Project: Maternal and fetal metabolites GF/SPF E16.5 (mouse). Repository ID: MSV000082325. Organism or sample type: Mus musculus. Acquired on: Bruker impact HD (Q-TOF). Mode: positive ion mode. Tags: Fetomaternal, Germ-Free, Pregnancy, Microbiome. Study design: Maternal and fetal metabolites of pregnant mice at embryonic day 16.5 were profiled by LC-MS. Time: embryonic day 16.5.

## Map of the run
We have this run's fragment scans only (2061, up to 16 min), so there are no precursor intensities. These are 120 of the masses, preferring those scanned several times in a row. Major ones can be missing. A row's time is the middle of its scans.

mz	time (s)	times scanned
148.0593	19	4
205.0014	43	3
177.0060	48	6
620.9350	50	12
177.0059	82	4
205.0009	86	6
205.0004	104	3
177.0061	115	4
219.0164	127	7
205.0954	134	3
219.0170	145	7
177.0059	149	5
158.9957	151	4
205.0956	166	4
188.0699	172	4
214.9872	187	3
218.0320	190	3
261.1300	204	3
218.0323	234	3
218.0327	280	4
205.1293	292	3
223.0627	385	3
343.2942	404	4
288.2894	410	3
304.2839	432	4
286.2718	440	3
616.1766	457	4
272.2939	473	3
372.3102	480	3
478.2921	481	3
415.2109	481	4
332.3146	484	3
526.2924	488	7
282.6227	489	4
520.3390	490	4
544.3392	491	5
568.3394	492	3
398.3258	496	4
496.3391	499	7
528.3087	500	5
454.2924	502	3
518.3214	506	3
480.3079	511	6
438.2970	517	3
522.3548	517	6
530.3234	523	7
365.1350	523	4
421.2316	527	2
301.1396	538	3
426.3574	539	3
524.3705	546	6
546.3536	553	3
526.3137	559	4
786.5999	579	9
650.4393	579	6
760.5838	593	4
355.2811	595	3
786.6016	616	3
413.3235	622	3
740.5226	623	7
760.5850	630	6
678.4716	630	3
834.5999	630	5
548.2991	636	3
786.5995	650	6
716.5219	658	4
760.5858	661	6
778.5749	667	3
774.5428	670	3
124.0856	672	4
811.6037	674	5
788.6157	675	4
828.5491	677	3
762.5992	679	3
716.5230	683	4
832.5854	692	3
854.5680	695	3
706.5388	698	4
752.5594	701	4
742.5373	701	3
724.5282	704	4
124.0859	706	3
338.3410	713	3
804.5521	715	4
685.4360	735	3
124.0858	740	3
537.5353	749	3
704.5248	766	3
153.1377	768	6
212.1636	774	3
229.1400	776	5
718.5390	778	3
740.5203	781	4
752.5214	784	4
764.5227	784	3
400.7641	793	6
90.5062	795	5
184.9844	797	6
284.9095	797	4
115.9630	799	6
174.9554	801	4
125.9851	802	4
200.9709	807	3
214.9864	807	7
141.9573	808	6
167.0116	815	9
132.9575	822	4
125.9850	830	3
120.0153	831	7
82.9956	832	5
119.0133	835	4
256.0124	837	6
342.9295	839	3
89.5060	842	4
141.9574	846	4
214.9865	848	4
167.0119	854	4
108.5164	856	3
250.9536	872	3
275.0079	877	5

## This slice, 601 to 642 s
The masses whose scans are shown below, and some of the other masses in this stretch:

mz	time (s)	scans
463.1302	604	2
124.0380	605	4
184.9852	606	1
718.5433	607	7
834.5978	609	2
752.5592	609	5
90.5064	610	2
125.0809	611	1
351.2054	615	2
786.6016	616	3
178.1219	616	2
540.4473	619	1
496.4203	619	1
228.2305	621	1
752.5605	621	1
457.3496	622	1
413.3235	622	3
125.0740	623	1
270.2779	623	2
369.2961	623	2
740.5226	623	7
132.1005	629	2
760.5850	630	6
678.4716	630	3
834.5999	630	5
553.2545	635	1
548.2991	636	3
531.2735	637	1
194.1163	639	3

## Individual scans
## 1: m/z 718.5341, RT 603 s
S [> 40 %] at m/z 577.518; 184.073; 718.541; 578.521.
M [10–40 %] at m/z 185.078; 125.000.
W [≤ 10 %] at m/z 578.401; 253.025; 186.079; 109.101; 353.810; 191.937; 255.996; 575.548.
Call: The ion is C39H77NO8P+. Likely class: Glycerophospholipids.
Peak assignments:
  718.541 C39H77NO8P+ precursor
  577.518 C37H69O4+
  253.025 C11H10O5P+
  184.073 C5H15NO4P+
  125.000 C2H6O4P+
  109.101 C8H13+

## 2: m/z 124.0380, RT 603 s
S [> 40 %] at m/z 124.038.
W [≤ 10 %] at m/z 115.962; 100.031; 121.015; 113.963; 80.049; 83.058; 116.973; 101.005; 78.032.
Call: Best ion formula, uncertain: C6H6NO2+.

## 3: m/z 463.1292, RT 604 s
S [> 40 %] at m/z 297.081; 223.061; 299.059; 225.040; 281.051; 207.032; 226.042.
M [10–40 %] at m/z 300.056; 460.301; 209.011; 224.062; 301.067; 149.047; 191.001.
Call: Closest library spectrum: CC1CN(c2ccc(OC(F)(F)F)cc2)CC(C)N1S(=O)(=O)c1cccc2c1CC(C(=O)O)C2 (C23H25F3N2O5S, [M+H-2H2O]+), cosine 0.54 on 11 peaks; too weak to name it.

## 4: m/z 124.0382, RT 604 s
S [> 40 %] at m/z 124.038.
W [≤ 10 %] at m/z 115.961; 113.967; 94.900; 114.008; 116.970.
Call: The ion is C6H6NO2+. A better scan would help confirm this.

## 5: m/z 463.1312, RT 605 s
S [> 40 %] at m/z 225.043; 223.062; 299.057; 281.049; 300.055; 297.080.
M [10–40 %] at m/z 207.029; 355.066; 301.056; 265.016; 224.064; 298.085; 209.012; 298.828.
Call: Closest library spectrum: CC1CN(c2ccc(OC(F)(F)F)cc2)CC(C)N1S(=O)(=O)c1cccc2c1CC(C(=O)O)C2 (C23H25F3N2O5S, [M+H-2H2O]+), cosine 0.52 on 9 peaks; too weak to name it.

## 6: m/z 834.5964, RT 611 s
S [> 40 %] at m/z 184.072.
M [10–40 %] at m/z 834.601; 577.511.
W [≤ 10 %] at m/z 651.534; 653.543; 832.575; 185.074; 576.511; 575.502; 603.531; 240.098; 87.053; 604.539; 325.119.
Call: C48H85NO8P+; most likely C48H84NO8P as [M+H]+. No structure assigned. Likely class: Glycerophospholipids.
Peak assignments:
  834.601 C48H85NO8P+ precursor
  575.502 C37H67O4+
  184.072 C5H15NO4P+

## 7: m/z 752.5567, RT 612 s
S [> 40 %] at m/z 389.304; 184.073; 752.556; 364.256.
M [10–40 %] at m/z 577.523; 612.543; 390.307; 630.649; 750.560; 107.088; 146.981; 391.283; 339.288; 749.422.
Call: Best ion formula, uncertain: C43H79NO7P+.
Peak assignments:
  752.556 C43H79NO7P+ precursor
  612.543 C37H75NO3P+
  577.523 C40H67NO+•
  391.283 C24H39O4+
  389.304 C25H41O3+
  339.288 C21H39O3+
  184.073 C5H15NO4P+

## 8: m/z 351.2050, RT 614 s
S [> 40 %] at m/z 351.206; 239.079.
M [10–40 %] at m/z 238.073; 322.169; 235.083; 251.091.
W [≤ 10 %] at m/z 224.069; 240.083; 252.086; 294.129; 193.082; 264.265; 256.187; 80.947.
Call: C22H27N2O2+; most likely C22H26N2O2 as [M+H]+. No structure assigned. A better scan would help confirm this.
Peak assignments:
  351.206 C22H27N2O2+ precursor
  239.079 C14H11N2O2+
  238.073 C14H10N2O2+•
  224.069 C14H10NO2+

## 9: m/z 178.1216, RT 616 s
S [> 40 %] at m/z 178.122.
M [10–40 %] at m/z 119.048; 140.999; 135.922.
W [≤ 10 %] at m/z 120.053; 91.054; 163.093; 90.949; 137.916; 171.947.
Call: Best ion formula, uncertain: C11H16NO+.

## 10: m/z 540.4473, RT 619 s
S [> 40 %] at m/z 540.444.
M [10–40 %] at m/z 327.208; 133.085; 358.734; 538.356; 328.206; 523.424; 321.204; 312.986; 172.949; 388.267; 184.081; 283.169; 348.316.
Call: Best ion formula, uncertain: C28H62NO8+. The call may need more than this one scan.

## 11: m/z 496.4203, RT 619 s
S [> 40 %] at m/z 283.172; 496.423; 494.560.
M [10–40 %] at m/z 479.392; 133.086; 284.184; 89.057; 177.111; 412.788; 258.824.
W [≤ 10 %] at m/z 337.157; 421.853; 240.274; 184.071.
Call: C26H58NO7+; most likely C26H54O7 as [M+NH4]+. No structure assigned. Likely class: Organooxygen compounds.
Peak assignments:
  496.423 C26H58NO7+ precursor
  479.392 C26H55O7+ (NH3 lost)
  283.172 C12H27O7+
Chance of each structure for C26H54O7 [M+NH4]+:
  3,6,9,12,15,18-Hexaoxadotriacontan-1-ol, CCCCCCCCCCCCCCOCCOCCOCCOCCOCCOCCO: 38%
  CCCCCCCOCCOCCOCCOCCOCCOCCOCCCCCCC: 6%
  CCCCCCCCOCCOCCOCCOCCOCCOCCOCCCCCC: 3%
  none of these: 53%

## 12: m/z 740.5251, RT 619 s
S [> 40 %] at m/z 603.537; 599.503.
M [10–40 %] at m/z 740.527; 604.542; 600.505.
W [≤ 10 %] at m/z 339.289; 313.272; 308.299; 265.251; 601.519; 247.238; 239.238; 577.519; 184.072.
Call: Best ion formula, uncertain: C41H75NO8P+. Likely class: Glycerophospholipids. A better scan would help confirm this.
Peak assignments:
  740.527 C41H75NO8P+ precursor
  603.537 C39H71O4+
  601.519 C39H69O4+
  599.503 C39H67O4+
  577.519 C37H69O4+
  339.289 C21H39O3+
  313.272 C19H37O3+
  265.251 C18H33O+
  184.072 C5H15NO4P+

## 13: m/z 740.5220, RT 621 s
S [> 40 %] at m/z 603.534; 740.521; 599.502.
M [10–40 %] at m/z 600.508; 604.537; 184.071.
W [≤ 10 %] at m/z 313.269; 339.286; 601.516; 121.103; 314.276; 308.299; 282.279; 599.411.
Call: Best ion formula, uncertain: C41H75NO8P+.
Peak assignments:
  740.521 C41H75NO8P+ precursor
  603.534 C39H71O4+
  601.516 C39H69O4+
  600.508 C35H71NO4P+
  599.502 C39H67O4+
  282.279 C18H36NO+

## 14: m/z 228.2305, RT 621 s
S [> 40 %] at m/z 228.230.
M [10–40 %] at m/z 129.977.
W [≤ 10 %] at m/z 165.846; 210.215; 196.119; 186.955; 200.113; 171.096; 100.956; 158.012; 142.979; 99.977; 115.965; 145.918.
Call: Best ion formula, uncertain: C14H30NO+. May be an in-source fragment.

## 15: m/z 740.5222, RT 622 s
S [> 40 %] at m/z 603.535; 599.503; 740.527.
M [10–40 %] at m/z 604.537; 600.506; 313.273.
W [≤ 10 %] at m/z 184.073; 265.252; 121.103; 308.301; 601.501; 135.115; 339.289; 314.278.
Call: Best ion formula, uncertain: C41H75NO8P+. Likely class: Glycerophospholipids.
Peak assignments:
  740.527 C41H75NO8P+ precursor
  603.535 C39H71O4+
  599.503 C39H67O4+
  339.289 C21H39O3+
  313.273 C19H37O3+
  265.252 C18H33O+
  184.073 C5H15NO4P+

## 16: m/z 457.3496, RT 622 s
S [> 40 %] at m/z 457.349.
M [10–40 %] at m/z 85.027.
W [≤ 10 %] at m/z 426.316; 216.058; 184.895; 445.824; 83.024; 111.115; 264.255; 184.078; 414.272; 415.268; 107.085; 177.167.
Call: Not annotated.

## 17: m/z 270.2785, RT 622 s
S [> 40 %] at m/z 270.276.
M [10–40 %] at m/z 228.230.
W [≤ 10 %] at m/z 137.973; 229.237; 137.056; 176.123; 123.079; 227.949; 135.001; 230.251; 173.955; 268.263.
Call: Losses from the precursor: C3H6 to 228.230. Candidate ion formulas, none certain: C17H36NO+ 0.44.

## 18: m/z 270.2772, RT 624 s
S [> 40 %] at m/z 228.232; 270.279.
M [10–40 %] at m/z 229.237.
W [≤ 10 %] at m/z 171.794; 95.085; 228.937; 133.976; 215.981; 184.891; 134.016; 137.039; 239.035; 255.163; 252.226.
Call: C17H36NO+; most likely C17H35NO as [M+H]+. No structure assigned. A better scan would help confirm this.
Peak assignments:
  270.279 C17H36NO+ precursor
  228.232 C14H30NO+ (C3H6 lost)
  95.085 C7H11+

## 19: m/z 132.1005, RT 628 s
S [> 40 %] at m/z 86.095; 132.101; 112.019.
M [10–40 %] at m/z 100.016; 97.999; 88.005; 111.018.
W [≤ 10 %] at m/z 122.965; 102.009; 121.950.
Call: C6H14NO2+; most likely C6H13NO2 as [M+H]+. No structure assigned.

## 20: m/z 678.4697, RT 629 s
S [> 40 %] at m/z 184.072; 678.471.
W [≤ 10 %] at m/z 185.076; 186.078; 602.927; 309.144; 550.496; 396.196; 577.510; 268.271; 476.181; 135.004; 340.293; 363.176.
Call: A weak lead: PC 27:1;O, C35H68NO9P, [M+H]+.
Peak assignments:
  678.471 C35H69NO9P+ precursor
  184.072 C5H15NO4P+

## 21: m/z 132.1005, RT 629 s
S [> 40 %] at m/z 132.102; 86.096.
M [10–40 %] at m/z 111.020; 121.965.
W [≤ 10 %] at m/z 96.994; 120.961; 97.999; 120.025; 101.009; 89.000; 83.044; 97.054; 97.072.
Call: C6H14NO2+; most likely C6H13NO2 as [M+H]+. No structure assigned.

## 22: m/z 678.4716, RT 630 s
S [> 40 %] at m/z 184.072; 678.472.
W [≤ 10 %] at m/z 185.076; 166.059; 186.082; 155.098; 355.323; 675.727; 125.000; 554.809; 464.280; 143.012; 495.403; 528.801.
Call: Probably PC 27:1;O, C35H68NO9P, as [M+H]+.
Peak assignments:
  678.472 C35H69NO9P+ precursor
  184.072 C5H15NO4P+

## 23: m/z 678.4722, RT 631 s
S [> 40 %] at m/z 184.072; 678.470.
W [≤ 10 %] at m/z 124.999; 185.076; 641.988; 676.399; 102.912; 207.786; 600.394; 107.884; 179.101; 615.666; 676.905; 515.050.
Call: C35H69NO9P+; most likely C35H68NO9P as [M+H]+. No structure assigned. Likely class: Glycerophospholipids. A better scan would help confirm this.
Peak assignments:
  678.470 C35H69NO9P+ precursor
  184.072 C5H15NO4P+
  124.999 C2H6O4P+

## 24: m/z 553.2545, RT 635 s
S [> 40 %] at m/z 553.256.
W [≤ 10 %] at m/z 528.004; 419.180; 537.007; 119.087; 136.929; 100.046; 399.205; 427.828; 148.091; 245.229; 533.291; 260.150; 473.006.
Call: Best ion formula, uncertain: C33H38NaO6+. Another ion of the same compound would help confirm this.

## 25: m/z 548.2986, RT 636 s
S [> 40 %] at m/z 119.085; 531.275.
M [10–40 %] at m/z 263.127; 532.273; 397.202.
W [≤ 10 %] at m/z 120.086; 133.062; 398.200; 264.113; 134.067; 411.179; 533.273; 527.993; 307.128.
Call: C33H42NO6+; most likely C33H38O6 as [M+NH4]+. No structure assigned.
Peak assignments:
  531.275 C33H39O6+ (NH3 lost)
  411.179 C24H27O6+
  397.202 C24H29O5+
  263.127 C15H19O4+
  119.085 C9H11+

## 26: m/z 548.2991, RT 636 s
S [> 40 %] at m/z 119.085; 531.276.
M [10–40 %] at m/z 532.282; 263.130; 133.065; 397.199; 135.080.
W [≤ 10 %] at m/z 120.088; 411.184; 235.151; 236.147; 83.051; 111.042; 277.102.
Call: C33H42NO6+; most likely C33H38O6 as [M+NH4]+. No structure assigned.
Peak assignments:
  531.276 C33H39O6+ (NH3 lost)
  397.199 C24H29O5+
  277.102 C22H13+
  263.130 C18H17NO+•
  236.147 C10H22NO5+
  135.080 C9H11O+
  133.065 C9H9O+
  119.085 C9H11+

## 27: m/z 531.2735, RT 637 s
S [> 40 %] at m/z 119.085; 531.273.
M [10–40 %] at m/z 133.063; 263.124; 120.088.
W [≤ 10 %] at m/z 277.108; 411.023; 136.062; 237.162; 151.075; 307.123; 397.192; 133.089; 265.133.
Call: Appears at about the same time as scan 25, and the two masses fit one molecule, C33H38O6, as [M+NH4]+ there and [M+H]+ here. That would make the ion C33H39O6+.
Peak assignments:
  531.273 C33H39O6+ precursor
  397.192 C31H25+
  237.162 C18H21+
  151.075 C9H11O2+
  133.063 C9H9O+
  119.085 C9H11+

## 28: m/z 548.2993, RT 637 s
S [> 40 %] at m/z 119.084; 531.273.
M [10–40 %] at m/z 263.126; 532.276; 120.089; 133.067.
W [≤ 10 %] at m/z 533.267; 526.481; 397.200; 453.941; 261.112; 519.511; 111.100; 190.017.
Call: C33H42NO6+; most likely C33H38O6 as [M+NH4]+. No structure assigned. A better scan would help confirm this.
Peak assignments:
  531.273 C33H39O6+ (NH3 lost)
  397.200 C24H29O5+
  263.126 C15H19O4+
  261.112 C15H17O4+
  119.084 C9H11+

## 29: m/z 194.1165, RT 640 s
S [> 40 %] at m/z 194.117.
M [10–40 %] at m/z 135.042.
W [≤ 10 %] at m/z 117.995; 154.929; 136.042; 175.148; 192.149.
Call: Best ion formula, uncertain: C11H16NO2+. A better scan would help confirm this.

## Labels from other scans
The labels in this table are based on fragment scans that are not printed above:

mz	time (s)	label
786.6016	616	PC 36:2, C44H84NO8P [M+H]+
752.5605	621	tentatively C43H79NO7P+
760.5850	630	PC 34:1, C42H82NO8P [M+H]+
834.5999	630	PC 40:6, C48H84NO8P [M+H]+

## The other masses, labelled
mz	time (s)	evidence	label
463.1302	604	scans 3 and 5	not assigned
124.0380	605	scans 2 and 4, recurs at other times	tentatively C6H6NO2+ (perhaps background, or a peak's tail)
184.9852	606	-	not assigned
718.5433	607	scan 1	C39H77NO8P+
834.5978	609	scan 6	probably C48H84NO8P [M+H]+
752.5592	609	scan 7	tentatively C43H79NO7P+
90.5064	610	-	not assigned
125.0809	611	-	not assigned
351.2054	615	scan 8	probably C22H26N2O2 [M+H]+
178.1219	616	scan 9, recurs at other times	tentatively C11H16NO+ (perhaps background, or a peak's tail)
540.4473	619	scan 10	tentatively C28H62NO8+
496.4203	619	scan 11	probably C26H54O7 [M+NH4]+
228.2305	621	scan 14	tentatively C14H30NO+
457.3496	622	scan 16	not assigned
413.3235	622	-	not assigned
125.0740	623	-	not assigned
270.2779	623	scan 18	probably C17H35NO [M+H]+
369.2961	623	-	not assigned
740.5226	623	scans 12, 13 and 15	tentatively C41H75NO8P+
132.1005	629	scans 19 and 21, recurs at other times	probably C6H13NO2 [M+H]+ (perhaps background, or a peak's tail)
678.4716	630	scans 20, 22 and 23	likely PC 27:1;O, C35H68NO9P [M+H]+
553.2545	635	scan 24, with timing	probably [M+Na]+ of the molecule that gives 548.2991 (C33H38O6)
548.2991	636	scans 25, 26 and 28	probably C33H38O6 [M+NH4]+
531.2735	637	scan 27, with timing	probably [M+H]+ of the molecule that gives 548.2991 (C33H38O6)
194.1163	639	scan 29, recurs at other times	tentatively C11H16NO2+ (perhaps background, or a peak's tail)

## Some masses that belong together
- At 636 s, 3 masses probably come from one molecule, C33H38O6: 548.2991 [M+NH4]+, 531.2735 [M+H]+ and 553.2545 [M+Na]+.